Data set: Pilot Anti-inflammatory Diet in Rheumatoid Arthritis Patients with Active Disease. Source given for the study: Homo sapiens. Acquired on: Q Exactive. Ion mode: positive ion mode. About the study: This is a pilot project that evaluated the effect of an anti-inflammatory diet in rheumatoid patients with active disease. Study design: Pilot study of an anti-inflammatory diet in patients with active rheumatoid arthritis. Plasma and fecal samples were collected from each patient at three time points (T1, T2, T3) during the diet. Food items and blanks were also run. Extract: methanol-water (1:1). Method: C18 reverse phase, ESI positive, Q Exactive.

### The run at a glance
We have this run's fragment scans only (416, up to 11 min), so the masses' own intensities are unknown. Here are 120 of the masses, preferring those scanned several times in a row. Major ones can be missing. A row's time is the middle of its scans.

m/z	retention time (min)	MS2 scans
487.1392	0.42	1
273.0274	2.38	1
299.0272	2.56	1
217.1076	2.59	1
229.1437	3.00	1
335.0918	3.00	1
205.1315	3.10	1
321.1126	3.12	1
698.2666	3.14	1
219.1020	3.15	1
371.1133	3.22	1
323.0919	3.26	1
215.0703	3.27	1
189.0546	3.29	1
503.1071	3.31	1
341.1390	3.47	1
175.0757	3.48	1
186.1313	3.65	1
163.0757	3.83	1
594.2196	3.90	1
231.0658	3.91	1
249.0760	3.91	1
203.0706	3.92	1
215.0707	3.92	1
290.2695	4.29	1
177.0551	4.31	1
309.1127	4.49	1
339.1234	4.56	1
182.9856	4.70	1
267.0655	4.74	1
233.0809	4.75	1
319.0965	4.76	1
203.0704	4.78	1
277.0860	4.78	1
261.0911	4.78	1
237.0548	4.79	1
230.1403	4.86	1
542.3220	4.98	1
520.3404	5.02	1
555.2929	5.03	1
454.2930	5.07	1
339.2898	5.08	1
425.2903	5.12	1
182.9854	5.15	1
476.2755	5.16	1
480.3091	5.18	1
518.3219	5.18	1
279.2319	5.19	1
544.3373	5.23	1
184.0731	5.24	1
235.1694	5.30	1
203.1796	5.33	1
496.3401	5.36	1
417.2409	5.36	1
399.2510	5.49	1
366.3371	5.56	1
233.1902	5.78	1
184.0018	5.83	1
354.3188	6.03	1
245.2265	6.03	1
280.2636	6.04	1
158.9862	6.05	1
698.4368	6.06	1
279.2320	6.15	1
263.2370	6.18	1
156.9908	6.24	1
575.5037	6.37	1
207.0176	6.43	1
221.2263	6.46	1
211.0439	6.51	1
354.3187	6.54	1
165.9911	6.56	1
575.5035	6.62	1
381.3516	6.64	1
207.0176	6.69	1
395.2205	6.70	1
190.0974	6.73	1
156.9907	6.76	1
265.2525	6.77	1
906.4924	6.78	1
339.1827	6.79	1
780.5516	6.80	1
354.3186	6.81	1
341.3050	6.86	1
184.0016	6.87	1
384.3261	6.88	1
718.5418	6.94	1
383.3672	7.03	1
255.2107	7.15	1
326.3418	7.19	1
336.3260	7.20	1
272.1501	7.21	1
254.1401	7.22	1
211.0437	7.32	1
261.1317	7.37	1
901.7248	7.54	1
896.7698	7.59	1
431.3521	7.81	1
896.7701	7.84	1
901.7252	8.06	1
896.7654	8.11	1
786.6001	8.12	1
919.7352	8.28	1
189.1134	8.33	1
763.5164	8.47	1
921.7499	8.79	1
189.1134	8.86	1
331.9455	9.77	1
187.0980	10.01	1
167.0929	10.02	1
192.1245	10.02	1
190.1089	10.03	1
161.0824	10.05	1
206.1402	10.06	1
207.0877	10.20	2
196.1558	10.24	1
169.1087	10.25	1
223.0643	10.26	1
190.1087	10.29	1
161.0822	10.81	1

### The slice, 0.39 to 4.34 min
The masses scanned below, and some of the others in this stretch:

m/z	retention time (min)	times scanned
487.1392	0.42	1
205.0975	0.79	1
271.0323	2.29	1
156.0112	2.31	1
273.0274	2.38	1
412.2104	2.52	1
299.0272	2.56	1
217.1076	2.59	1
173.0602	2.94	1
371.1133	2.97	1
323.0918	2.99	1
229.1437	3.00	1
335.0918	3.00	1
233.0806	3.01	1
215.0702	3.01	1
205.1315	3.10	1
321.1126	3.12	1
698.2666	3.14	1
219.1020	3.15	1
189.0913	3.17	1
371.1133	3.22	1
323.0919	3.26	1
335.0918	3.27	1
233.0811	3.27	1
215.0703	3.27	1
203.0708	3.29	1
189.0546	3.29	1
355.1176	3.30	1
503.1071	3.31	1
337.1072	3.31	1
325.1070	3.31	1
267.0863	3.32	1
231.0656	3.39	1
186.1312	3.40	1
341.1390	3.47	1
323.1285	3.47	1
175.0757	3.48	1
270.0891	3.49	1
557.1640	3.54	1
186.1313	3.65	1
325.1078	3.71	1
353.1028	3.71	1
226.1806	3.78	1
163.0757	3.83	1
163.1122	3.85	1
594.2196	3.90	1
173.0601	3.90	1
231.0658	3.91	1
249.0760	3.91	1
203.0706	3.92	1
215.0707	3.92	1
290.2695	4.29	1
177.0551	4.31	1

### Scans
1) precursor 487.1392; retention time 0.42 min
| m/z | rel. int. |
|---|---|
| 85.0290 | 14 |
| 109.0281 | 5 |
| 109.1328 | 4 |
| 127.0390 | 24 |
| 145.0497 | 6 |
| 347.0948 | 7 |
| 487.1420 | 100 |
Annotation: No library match. Tentative formulas, best first: C20H27N2O10S+, score 0.35. Small ions: 85.0290 C4H5O2+.

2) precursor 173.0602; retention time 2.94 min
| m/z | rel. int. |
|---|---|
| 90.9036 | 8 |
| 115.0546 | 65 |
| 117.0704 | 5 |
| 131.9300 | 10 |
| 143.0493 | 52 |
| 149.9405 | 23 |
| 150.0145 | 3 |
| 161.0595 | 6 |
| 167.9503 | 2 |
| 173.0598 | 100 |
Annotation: Composition C11H9O2+; not identified further.
Fragment ions:
- 115.0546 = C9H7+ (loss of C2H2O2)
- 117.0704 = C9H9+ (loss of C2O2)
- 143.0493 = C10H7O+ (loss of CH2O)
- 173.0598 = C11H9O2+ precursor

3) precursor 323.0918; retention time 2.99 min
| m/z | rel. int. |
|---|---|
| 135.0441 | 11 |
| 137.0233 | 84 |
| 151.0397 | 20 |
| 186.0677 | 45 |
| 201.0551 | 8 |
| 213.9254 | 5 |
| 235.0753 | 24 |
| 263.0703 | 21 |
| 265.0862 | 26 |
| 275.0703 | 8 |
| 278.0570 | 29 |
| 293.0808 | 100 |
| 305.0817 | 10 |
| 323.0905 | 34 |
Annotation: Composition C19H15O5+; not identified further.
Fragment ions:
- 135.0441 = C8H7O2+
- 137.0233 = C7H5O3+
- 151.0397 = C8H7O3+
- 186.0677 = C12H10O2+•
- 201.0551 = C12H9O3+
- 235.0753 = C16H11O2+ (loss of C3H4O3)
- 263.0703 = C17H11O3+ (loss of C2H4O2)
- 265.0862 = C17H13O3+ (loss of C2H2O2)
- 275.0703 = C18H11O3+ (loss of CH4O2)
- 293.0808 = C18H13O4+ (loss of CH2O)
- 305.0817 = C19H13O4+ (loss of H2O)
- 323.0905 = C19H15O5+ precursor

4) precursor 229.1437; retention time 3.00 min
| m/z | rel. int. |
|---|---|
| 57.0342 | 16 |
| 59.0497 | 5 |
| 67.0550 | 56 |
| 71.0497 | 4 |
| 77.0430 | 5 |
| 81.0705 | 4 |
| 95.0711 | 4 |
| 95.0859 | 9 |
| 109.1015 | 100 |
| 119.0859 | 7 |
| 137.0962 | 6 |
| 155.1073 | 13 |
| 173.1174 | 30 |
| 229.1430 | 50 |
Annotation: Ion C12H21O4+, likely [M+H]+ of C12H20O4; structure open.
Fragment ions:
- 57.0342 = C3H5O+
- 59.0497 = C3H7O+
- 67.0550 = C5H7+
- 71.0497 = C4H7O+
- 81.0705 = C6H9+
- 95.0859 = C7H11+
- 109.1015 = C8H13+
- 119.0859 = C9H11+
- 137.0962 = C9H13O+ (loss of C3H8O3)
- 155.1073 = C9H15O2+ (loss of C3H6O2)
- 173.1174 = C9H17O3+ (loss of C3H4O)
- 229.1430 = C12H21O4+ precursor

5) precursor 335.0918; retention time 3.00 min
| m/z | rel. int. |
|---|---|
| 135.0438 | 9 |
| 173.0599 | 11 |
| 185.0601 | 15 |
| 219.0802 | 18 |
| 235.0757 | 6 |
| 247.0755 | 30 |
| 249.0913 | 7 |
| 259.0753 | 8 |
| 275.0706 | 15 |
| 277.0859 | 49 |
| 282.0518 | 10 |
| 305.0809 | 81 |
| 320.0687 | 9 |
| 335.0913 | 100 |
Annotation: Composition C20H15O5+; not identified further.
Chance of each structure:
- 0.18 4-Hydroxysesamin, OC1OC(c2ccc3c(c2)OCO3)C2COC(c3ccc4c(c3)OCO4)C12 as [M+H-2H2O]+
- 0.06 c1cc2c(cc1C1OCC3=C1COC3c1ccc3c(c1)OCO3)OCO2 as [M+H-H2O]+
- 0.04 OC1OCC(=Cc2ccc3c(c2)OCO3)C1=Cc1ccc2c(c1)OCO2 as [M+H-H2O]+ (in silico)
- 0.72 not listed
Fragment ions:
- 135.0438 = C8H7O2+
- 173.0599 = C11H9O2+
- 185.0601 = C12H9O2+
- 235.0757 = C16H11O2+
- 247.0755 = C17H11O2+ (loss of C3H4O3)
- 249.0913 = C17H13O2+ (loss of C3H2O3)
- 259.0753 = C18H11O2+ (loss of C2H4O3)
- 275.0706 = C18H11O3+ (loss of C2H4O2)
- 277.0859 = C18H13O3+ (loss of C2H2O2)
- 305.0809 = C19H13O4+ (loss of CH2O)
- 320.0687 = C19H12O5+•
- 335.0913 = C20H15O5+ precursor

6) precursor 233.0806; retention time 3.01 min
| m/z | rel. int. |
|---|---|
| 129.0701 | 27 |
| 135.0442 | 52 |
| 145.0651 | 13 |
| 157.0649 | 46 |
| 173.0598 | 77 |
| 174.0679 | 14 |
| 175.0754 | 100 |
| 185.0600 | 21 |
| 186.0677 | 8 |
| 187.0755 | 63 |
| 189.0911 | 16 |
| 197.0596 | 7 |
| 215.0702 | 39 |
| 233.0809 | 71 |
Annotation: Ion C13H13O4+, likely [M+H]+ of C13H12O4; structure open.
Fragment ions:
- 129.0701 = C10H9+
- 135.0442 = C8H7O2+ (loss of C5H6O2)
- 145.0651 = C10H9O+ (loss of C3H4O3)
- 157.0649 = C11H9O+ (loss of C2H4O3)
- 173.0598 = C11H9O2+ (loss of C2H4O2)
- 174.0679 = C11H10O2+•
- 175.0754 = C11H11O2+ (loss of C2H2O2)
- 185.0600 = C12H9O2+ (loss of CH4O2)
- 187.0755 = C12H11O2+ (loss of CH2O2)
- 189.0911 = C12H13O2+ (loss of CO2)
- 197.0596 = C13H9O2+ (loss of 2 H2O)
- 215.0702 = C13H11O3+ (loss of H2O)
- 233.0809 = C13H13O4+ precursor

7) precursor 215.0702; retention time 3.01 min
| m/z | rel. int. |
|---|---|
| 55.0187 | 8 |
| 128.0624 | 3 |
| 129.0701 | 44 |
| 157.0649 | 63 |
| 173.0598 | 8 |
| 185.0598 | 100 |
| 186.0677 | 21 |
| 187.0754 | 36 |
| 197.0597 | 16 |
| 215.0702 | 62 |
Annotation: Comes out with scan 6, and the two masses fit one molecule, C13H12O4, as [M+H]+ there and [M+H-H2O]+ here. The ion is then C13H11O3+.
Fragment ions:
- 55.0187 = C3H3O+
- 129.0701 = C10H9+ (loss of C3H2O3)
- 157.0649 = C11H9O+ (loss of C2H2O2)
- 173.0598 = C11H9O2+ (loss of C2H2O)
- 185.0598 = C12H9O2+ (loss of CH2O)
- 186.0677 = C12H10O2+•
- 187.0754 = C12H11O2+ (loss of CO)
- 197.0597 = C13H9O2+ (loss of H2O)
- 215.0702 = C13H11O3+ precursor

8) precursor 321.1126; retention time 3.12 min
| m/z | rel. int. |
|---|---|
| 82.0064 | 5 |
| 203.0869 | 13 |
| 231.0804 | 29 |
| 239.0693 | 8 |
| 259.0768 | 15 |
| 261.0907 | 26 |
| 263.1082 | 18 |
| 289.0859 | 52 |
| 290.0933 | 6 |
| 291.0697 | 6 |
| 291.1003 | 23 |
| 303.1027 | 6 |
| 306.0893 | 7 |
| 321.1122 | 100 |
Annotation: Composition C20H17O4+; not identified further.
Fragment ions:
- 203.0869 = C16H11+
- 231.0804 = C17H11O+ (loss of C3H6O3)
- 259.0768 = C18H11O2+ (loss of C2H6O2)
- 261.0907 = C18H13O2+ (loss of C2H4O2)
- 263.1082 = C18H15O2+ (loss of C2H2O2)
- 289.0859 = C19H13O3+ (loss of CH4O)
- 303.1027 = C20H15O3+ (loss of H2O)
- 306.0893 = C19H14O4+•
- 321.1122 = C20H17O4+ precursor

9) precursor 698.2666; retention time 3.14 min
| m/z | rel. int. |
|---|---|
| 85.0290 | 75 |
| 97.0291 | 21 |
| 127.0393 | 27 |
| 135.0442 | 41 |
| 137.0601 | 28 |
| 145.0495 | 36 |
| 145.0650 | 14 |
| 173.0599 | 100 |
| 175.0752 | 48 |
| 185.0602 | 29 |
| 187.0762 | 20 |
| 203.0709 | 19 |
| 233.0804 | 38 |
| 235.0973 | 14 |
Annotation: Ion C32H44NO16+, likely [M+NH4]+ of C32H40O16; structure open. Class: Lignan glycosides.
Chance of each structure for C32H40O16 [M+NH4]+:
- 0.07 COc1cc(C2OCC3C(c4ccc5c(c4)OCO5)OCC23)ccc1OC1OC(COC2OC(CO)C(O)C(O)C2O)C(O)C(O)C1O (in silico)
- 0.05 COc1cc(C2OCC3C(c4ccc5c(c4)OCO5)OCC23)ccc1OC1OC(CO)C(O)C(O)C1OC1OC(CO)C(O)C(O)C1O (in silico)
- 0.88 not listed
Fragment ions:
- 85.0290 = C4H5O2+
- 97.0291 = C5H5O2+
- 127.0393 = C6H7O3+
- 135.0442 = C8H7O2+
- 137.0601 = C8H9O2+
- 145.0495 = C6H9O4+
- 145.0650 = C10H9O+
- 173.0599 = C11H9O2+
- 175.0752 = C11H11O2+
- 185.0602 = C12H9O2+
- 187.0762 = C12H11O2+
- 203.0709 = C12H11O3+
- 235.0973 = C13H15O4+

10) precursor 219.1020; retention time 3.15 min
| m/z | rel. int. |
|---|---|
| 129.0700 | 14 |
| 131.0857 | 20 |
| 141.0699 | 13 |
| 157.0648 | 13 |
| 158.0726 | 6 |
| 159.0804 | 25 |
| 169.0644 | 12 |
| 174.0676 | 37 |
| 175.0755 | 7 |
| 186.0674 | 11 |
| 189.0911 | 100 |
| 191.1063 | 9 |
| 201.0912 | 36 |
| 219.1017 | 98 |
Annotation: Composition C13H15O3+; not identified further.
Fragment ions:
- 129.0700 = C10H9+ (loss of C3H6O3)
- 131.0857 = C10H11+ (loss of C3H4O3)
- 141.0699 = C11H9+ (loss of C2H6O3)
- 157.0648 = C11H9O+ (loss of C2H6O2)
- 159.0804 = C11H11O+ (loss of C2H4O2)
- 174.0676 = C11H10O2+•
- 175.0755 = C11H11O2+ (loss of C2H4O)
- 186.0674 = C12H10O2+•
- 189.0911 = C12H13O2+ (loss of CH2O)
- 201.0912 = C13H13O2+ (loss of H2O)
- 219.1017 = C13H15O3+ precursor

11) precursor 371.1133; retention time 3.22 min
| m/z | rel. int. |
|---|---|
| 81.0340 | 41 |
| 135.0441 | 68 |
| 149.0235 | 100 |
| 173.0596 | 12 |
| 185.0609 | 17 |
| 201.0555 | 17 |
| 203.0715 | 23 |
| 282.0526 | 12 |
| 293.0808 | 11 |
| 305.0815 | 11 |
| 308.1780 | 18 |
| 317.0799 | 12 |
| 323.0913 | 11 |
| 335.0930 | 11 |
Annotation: Ion C20H19O7+, likely [M+H]+ of C20H18O7; structure open. Class: Furanoid lignans.
Chance of each structure for C20H18O7 [M+H]+:
- 0.15 Sesaminone, O=C(c1ccc2c(c1)OCO2)C1COC(c2ccc3c(c2)OCO3)C1CO
- 0.09 4-Hydroxysesamin, OC1OC(c2ccc3c(c2)OCO3)C2COC(c3ccc4c(c3)OCO4)C12
- 0.07 paulownin, OC12COC(c3ccc4c(c3)OCO4)C1COC2c1ccc2c(c1)OCO2
- 0.03 OC1OCC2C(c3ccc4c(c3)OCO4)OC(c3ccc4c(c3)OCO4)C12
- 0.03 OC1(c2ccc3c(c2)OCO3)OCC2C(c3ccc4c(c3)OCO4)OCC21 (in silico)
- 0.63 not listed
Fragment ions:
- 81.0340 = C5H5O+
- 135.0441 = C8H7O2+
- 149.0235 = C8H5O3+
- 173.0596 = C11H9O2+
- 185.0609 = C12H9O2+
- 201.0555 = C12H9O3+
- 203.0715 = C12H11O3+
- 282.0526 = C16H10O5+•
- 293.0808 = C18H13O4+ (loss of C2H6O3)
- 305.0815 = C19H13O4+
- 323.0913 = C19H15O5+ (loss of CH4O2)
- 335.0930 = C20H15O5+ (loss of 2 H2O)

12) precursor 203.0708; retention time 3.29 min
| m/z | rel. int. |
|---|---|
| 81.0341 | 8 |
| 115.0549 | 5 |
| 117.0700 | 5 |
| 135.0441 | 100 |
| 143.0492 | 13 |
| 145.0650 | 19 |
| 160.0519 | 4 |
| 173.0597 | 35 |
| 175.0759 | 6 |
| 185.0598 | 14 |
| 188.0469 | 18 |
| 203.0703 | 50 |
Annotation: Composition C12H11O3+; not identified further. Class: Benzodioxoles.
Fragment ions:
- 81.0341 = C5H5O+
- 115.0549 = C9H7+ (loss of C3H4O3)
- 117.0700 = C9H9+ (loss of C3H2O3)
- 135.0441 = C8H7O2+ (loss of C4H4O)
- 143.0492 = C10H7O+ (loss of C2H4O2)
- 145.0650 = C10H9O+ (loss of C2H2O2)
- 173.0597 = C11H9O2+ (loss of CH2O)
- 175.0759 = C11H11O2+ (loss of CO)
- 185.0598 = C12H9O2+ (loss of H2O)
- 188.0469 = C11H8O3+•
- 203.0703 = C12H11O3+ precursor

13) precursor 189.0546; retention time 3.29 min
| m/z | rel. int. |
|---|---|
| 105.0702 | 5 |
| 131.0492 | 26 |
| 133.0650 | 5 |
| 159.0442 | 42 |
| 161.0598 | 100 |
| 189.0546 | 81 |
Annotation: Composition C11H9O3+; not identified further.
Fragment ions:
- 105.0702 = C8H9+ (loss of C3O3)
- 131.0492 = C9H7O+ (loss of C2H2O2)
- 133.0650 = C9H9O+ (loss of C2O2)
- 159.0442 = C10H7O2+ (loss of CH2O)
- 161.0598 = C10H9O2+ (loss of CO)
- 189.0546 = C11H9O3+ precursor

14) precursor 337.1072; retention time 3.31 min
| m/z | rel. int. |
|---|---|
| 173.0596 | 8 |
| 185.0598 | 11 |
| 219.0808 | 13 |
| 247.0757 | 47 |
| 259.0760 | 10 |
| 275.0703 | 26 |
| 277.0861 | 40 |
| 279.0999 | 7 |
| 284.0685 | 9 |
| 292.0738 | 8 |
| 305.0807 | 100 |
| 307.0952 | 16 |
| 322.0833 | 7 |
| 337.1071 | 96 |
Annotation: Composition C20H17O5+; not identified further.
Fragment ions:
- 173.0596 = C11H9O2+
- 185.0598 = C12H9O2+
- 219.0808 = C16H11O+
- 247.0757 = C17H11O2+ (loss of C3H6O3)
- 259.0760 = C18H11O2+ (loss of C2H6O3)
- 275.0703 = C18H11O3+ (loss of C2H6O2)
- 277.0861 = C18H13O3+ (loss of C2H4O2)
- 305.0807 = C19H13O4+ (loss of CH4O)
- 337.1071 = C20H17O5+ precursor

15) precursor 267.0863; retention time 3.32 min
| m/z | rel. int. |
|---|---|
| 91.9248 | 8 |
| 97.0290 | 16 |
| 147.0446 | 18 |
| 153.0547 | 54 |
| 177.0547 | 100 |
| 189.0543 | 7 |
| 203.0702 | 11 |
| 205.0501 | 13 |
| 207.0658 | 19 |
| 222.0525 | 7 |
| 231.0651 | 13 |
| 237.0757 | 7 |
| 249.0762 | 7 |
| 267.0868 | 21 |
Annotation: Composition C13H15O6+; not identified further.
Fragment ions:
- 97.0290 = C5H5O2+
- 147.0446 = C9H7O2+
- 153.0547 = C8H9O3+
- 177.0547 = C10H9O3+ (loss of C3H6O3)
- 203.0702 = C12H11O3+ (loss of CH2O2 + H2O)
- 205.0501 = C11H9O4+ (loss of C2H6O2)
- 207.0658 = C11H11O4+ (loss of C2H4O2)
- 231.0651 = C13H11O4+ (loss of 2 H2O)
- 237.0757 = C12H13O5+ (loss of CH2O)
- 249.0762 = C13H13O5+ (loss of H2O)
- 267.0868 = C13H15O6+ precursor

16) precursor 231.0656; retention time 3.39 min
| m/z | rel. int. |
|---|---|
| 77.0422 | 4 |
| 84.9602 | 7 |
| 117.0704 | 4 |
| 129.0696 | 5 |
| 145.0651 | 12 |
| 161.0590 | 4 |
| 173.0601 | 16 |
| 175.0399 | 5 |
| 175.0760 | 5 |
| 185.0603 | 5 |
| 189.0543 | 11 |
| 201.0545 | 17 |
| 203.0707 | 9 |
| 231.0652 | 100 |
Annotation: Composition C13H11O4+; not identified further.
Chance of each structure:
- 0.06 8a,9-dihydro-8H-[1]benzofuro[6,5-f][1,3]benzodioxol-7-one, O=C1CC2Cc3cc4c(cc3C=C2O1)OCO4 as [M+H]+
- 0.05 O=C1OCC2C1Cc1cc3c(cc1C2O)OCO3 as [M+H-H2O]+
- 0.89 not listed
Fragment ions:
- 117.0704 = C9H9+
- 129.0696 = C10H9+
- 145.0651 = C10H9O+ (loss of C3H2O3)
- 173.0601 = C11H9O2+ (loss of C2H2O2)
- 175.0399 = C10H7O3+ (loss of C3H4O)
- 175.0760 = C11H11O2+ (loss of C2O2)
- 185.0603 = C12H9O2+ (loss of CH2O2)
- 201.0545 = C12H9O3+ (loss of CH2O)
- 203.0707 = C12H11O3+ (loss of CO)
- 231.0652 = C13H11O4+ precursor

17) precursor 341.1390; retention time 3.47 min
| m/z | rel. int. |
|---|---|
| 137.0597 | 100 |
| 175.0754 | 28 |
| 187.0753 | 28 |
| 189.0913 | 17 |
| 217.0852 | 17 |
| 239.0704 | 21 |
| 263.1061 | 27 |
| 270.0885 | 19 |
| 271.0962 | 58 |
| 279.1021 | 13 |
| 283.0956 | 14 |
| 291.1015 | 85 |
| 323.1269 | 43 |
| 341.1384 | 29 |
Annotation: [M+H-H2O]+ of C20H22O6; best candidate, uncertain: pinoresinol, COc1cc(C2OCC3C(c4ccc(O)c(OC)c4)OCC23)ccc1O.
Chance of each structure for C20H22O6 [M+H-H2O]+:
- 0.70 pinoresinol, COc1cc(C2OCC3C(c4ccc(O)c(OC)c4)OCC23)ccc1O
- 0.08 COc1cc(C2c3cc(O)c(OC)cc3CC3C(O)OCC23)ccc1O
- 0.07 COc1cc(C2c3cc(O)c(OC)cc3C(O)C3COCC23)ccc1O
- 0.15 not listed
Fragment ions:
- 137.0597 = C8H9O2+
- 175.0754 = C11H11O2+
- 187.0753 = C12H11O2+
- 189.0913 = C12H13O2+
- 239.0704 = C15H11O3+
- 270.0885 = C16H14O4+•
- 279.1021 = C18H15O3+ (loss of C2H6O2)
- 291.1015 = C19H15O3+
- 341.1384 = C20H21O5+ precursor

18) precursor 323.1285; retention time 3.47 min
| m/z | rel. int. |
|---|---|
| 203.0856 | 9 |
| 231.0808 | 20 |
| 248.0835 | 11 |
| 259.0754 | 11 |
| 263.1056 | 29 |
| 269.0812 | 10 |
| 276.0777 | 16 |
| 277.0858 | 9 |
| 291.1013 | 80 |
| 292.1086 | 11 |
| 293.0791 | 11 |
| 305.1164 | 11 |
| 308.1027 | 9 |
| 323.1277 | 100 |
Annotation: Appears at about the same time as scan 17, and together they fit one molecule, C20H22O6, as [M+H-H2O]+ there and [M+H-2H2O]+ here. The ion is then C20H19O4+.

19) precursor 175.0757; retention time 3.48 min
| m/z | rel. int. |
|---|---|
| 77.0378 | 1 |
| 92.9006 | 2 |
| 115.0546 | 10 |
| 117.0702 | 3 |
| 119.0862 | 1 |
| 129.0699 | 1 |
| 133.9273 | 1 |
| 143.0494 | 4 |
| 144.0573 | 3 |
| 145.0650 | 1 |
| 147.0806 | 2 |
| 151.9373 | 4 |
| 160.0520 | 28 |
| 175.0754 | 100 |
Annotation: Composition C11H11O2+; not identified further.
Fragment ions:
- 115.0546 = C9H7+ (loss of C2H4O2)
- 117.0702 = C9H9+ (loss of C2H2O2)
- 129.0699 = C10H9+ (loss of CH2O2)
- 143.0494 = C10H7O+ (loss of CH4O)
- 144.0573 = C10H8O+•
- 147.0806 = C10H11O+ (loss of CO)
- 160.0520 = C10H8O2+•
- 175.0754 = C11H11O2+ precursor

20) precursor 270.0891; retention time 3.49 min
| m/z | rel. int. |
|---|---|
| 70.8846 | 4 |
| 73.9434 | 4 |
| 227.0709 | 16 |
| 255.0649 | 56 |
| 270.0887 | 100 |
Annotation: Best ion formula, uncertain: C14H17KNO2+. Another ion of the same compound would help confirm this.

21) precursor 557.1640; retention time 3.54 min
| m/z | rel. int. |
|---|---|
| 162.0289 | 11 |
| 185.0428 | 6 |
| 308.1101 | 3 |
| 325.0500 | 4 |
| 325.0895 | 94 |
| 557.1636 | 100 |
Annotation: Ion C26H30NaO12+, likely [M+Na]+ of C26H30O12; structure open.
Chance of each structure for C26H30O12 [M+Na]+:
- 0.14 COc1cc(OC2OCC3C(c4ccc5c(c4)OCO5)OCC23)ccc1OC1OC(CO)C(O)C(O)C1O
- 0.86 not listed
Fragment ions:
- 162.0289 = C7H7NaO3+•
- 185.0428 = C6H10NaO5+
- 325.0895 = C13H18NaO8+
- 557.1636 = C26H30NaO12+ precursor

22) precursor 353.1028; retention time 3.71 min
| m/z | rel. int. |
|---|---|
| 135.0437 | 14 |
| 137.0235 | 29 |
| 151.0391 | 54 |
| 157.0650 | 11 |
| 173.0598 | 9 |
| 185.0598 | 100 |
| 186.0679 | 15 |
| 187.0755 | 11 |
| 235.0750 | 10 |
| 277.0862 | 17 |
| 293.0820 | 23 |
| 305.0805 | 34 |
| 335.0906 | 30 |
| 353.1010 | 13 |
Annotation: Composition C20H17O6+; not identified further.
Fragment ions:
- 135.0437 = C8H7O2+
- 137.0235 = C7H5O3+
- 151.0391 = C8H7O3+
- 157.0650 = C11H9O+
- 173.0598 = C11H9O2+
- 185.0598 = C12H9O2+
- 186.0679 = C12H10O2+•
- 187.0755 = C12H11O2+
- 277.0862 = C18H13O3+ (loss of C2H4O3)
- 293.0820 = C18H13O4+ (loss of C2H4O2)
- 305.0805 = C19H13O4+ (loss of CH4O2)
- 353.1010 = C20H17O6+ precursor

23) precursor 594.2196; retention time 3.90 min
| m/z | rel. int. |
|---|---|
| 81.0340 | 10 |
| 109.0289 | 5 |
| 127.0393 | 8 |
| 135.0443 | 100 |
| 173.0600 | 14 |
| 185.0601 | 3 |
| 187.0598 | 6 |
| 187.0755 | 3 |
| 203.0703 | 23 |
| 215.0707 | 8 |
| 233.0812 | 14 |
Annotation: Ion C28H36NO13+, likely [M+NH4]+ of C28H32O13; structure open.
Fragment ions:
- 81.0340 = C5H5O+
- 109.0289 = C6H5O2+
- 127.0393 = C6H7O3+
- 135.0443 = C8H7O2+
- 173.0600 = C11H9O2+
- 203.0703 = C12H11O3+
- 215.0707 = C13H11O3+
- 233.0812 = C13H13O4+

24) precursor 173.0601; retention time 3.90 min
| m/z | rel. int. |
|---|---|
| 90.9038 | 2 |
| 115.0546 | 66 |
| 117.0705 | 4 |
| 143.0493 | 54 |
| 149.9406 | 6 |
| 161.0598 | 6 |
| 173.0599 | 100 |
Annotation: Composition C11H9O2+; not identified further.
Fragment ions:
- 115.0546 = C9H7+ (loss of C2H2O2)
- 117.0705 = C9H9+ (loss of C2O2)
- 143.0493 = C10H7O+ (loss of CH2O)
- 173.0599 = C11H9O2+ precursor

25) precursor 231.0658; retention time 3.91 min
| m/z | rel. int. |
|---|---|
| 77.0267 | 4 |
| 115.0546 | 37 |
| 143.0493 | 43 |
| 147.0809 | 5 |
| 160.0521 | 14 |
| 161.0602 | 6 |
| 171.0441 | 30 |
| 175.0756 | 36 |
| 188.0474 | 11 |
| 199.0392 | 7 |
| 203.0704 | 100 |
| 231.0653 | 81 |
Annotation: Composition C13H11O4+; not identified further.
Fragment ions:
- 115.0546 = C9H7+
- 143.0493 = C10H7O+ (loss of C3H4O3)
- 147.0809 = C10H11O+ (loss of C3O3)
- 160.0521 = C10H8O2+•
- 161.0602 = C10H9O2+ (loss of C3H2O2)
- 171.0441 = C11H7O2+ (loss of C2H4O2)
- 175.0756 = C11H11O2+ (loss of C2O2)
- 188.0474 = C11H8O3+•
- 199.0392 = C12H7O3+ (loss of CH4O)
- 203.0704 = C12H11O3+ (loss of CO)
- 231.0653 = C13H11O4+ precursor

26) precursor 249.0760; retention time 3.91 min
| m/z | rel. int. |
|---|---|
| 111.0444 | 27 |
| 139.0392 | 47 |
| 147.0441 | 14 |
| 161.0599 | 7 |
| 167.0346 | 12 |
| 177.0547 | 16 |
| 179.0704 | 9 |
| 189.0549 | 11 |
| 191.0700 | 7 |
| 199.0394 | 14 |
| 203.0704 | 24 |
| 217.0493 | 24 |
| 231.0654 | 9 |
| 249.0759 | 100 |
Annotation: Ion C13H13O5+, likely [M+H]+ of C13H12O5; structure open.
Fragment ions:
- 111.0444 = C6H7O2+
- 139.0392 = C7H7O3+
- 147.0441 = C9H7O2+
- 161.0599 = C10H9O2+ (loss of C3H4O3)
- 167.0346 = C8H7O4+ (loss of C5H6O)
- 177.0547 = C10H9O3+ (loss of C3H4O2)
- 179.0704 = C10H11O3+ (loss of C3H2O2)
- 189.0549 = C11H9O3+ (loss of C2H4O2)
- 199.0394 = C12H7O3+
- 203.0704 = C12H11O3+ (loss of CH2O2)
- 231.0654 = C13H11O4+ (loss of H2O)
- 249.0759 = C13H13O5+ precursor

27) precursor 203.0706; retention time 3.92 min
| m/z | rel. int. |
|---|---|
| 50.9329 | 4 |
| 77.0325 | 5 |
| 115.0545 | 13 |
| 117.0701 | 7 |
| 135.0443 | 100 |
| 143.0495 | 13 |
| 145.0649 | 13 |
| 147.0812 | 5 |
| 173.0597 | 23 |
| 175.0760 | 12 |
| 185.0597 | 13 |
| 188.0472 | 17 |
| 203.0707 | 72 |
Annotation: Composition C12H11O3+; not identified further. Class: Benzodioxoles.
Fragment ions:
- 115.0545 = C9H7+ (loss of C3H4O3)
- 117.0701 = C9H9+ (loss of C3H2O3)
- 135.0443 = C8H7O2+ (loss of C4H4O)
- 143.0495 = C10H7O+ (loss of C2H4O2)
- 145.0649 = C10H9O+ (loss of C2H2O2)
- 147.0812 = C10H11O+ (loss of C2O2)
- 173.0597 = C11H9O2+ (loss of CH2O)
- 175.0760 = C11H11O2+ (loss of CO)
- 185.0597 = C12H9O2+ (loss of H2O)
- 188.0472 = C11H8O3+•
- 203.0707 = C12H11O3+ precursor

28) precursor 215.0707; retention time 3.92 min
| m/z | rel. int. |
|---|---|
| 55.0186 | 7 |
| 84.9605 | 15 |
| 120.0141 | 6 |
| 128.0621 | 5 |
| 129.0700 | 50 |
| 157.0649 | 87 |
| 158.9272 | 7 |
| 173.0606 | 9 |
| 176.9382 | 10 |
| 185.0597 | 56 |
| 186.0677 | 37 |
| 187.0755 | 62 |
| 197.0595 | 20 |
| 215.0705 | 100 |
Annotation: Composition C13H11O3+; not identified further.
Fragment ions:
- 55.0186 = C3H3O+
- 129.0700 = C10H9+ (loss of C3H2O3)
- 157.0649 = C11H9O+ (loss of C2H2O2)
- 173.0606 = C11H9O2+ (loss of C2H2O)
- 185.0597 = C12H9O2+ (loss of CH2O)
- 186.0677 = C12H10O2+•
- 187.0755 = C12H11O2+ (loss of CO)
- 197.0595 = C13H9O2+ (loss of H2O)
- 215.0705 = C13H11O3+ precursor

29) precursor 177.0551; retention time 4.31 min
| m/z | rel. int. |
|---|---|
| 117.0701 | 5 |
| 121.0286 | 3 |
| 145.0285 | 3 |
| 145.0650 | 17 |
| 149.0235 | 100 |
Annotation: Composition C10H9O3+; not identified further.
Fragment ions:
- 149.0235 = C8H5O3+ (loss of C2H4)

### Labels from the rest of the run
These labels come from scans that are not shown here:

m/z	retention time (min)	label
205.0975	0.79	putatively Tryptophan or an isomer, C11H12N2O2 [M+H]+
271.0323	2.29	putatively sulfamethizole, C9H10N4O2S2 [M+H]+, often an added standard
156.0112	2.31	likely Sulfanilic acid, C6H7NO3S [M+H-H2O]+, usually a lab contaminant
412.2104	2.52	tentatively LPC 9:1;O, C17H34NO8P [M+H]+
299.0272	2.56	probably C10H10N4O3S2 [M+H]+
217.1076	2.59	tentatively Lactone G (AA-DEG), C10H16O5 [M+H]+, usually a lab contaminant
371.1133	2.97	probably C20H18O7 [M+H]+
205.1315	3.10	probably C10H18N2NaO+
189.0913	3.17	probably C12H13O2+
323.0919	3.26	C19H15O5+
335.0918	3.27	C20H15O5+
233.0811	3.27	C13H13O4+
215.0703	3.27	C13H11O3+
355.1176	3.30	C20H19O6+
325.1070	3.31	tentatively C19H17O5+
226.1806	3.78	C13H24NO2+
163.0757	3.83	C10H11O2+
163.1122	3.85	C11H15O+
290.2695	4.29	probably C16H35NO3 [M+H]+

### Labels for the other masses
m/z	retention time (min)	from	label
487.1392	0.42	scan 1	unlabelled
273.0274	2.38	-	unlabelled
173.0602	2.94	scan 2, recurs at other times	C11H9O2+ (perhaps background, or a peak's tail)
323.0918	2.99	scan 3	C19H15O5+
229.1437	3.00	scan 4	probably C12H20O4 [M+H]+
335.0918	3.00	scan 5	C20H15O5+
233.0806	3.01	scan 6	probably C13H12O4 [M+H]+
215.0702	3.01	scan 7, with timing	probably [M+H-H2O]+ of the molecule that gives 233.0806 (C13H12O4)
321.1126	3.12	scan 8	C20H17O4+
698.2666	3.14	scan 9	probably C32H40O16 [M+NH4]+
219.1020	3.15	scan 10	C13H15O3+
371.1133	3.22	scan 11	probably C20H18O7 [M+H]+
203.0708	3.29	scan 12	C12H11O3+
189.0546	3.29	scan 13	C11H9O3+
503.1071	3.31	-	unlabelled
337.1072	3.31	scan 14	C20H17O5+
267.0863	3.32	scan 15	C13H15O6+
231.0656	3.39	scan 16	C13H11O4+
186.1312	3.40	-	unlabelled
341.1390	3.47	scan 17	tentatively pinoresinol, C20H22O6 [M+H-H2O]+
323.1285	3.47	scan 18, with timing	probably [M+H-2H2O]+ of the molecule that gives 341.1390 (tentatively pinoresinol)
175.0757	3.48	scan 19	C11H11O2+
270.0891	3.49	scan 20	tentatively C14H17KNO2+
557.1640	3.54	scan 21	probably C26H30O12 [M+Na]+
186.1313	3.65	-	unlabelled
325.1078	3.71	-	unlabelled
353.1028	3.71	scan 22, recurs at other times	C20H17O6+ (perhaps background, or a peak's tail)
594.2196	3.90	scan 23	probably C28H32O13 [M+NH4]+
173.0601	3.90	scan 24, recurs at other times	C11H9O2+ (perhaps background, or a peak's tail)
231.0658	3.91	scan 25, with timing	probably [M+H-H2O]+ of the molecule that gives 249.0760 (C13H12O5)
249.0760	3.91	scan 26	probably C13H12O5 [M+H]+
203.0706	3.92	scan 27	C12H11O3+
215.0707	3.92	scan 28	C13H11O3+
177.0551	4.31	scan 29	C10H9O3+

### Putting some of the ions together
- At 3.01 min, 2 masses probably come from one molecule, C13H12O4: 233.0806 [M+H]+ and 215.0702 [M+H-H2O]+.
- At 3.47 min, 2 masses probably come from one molecule, tentatively pinoresinol (C20H22O6): 341.1390 [M+H-H2O]+ and 323.1285 [M+H-2H2O]+.
- At 3.91 min, 2 masses probably come from one molecule, C13H12O5: 249.0760 [M+H]+ and 231.0658 [M+H-H2O]+.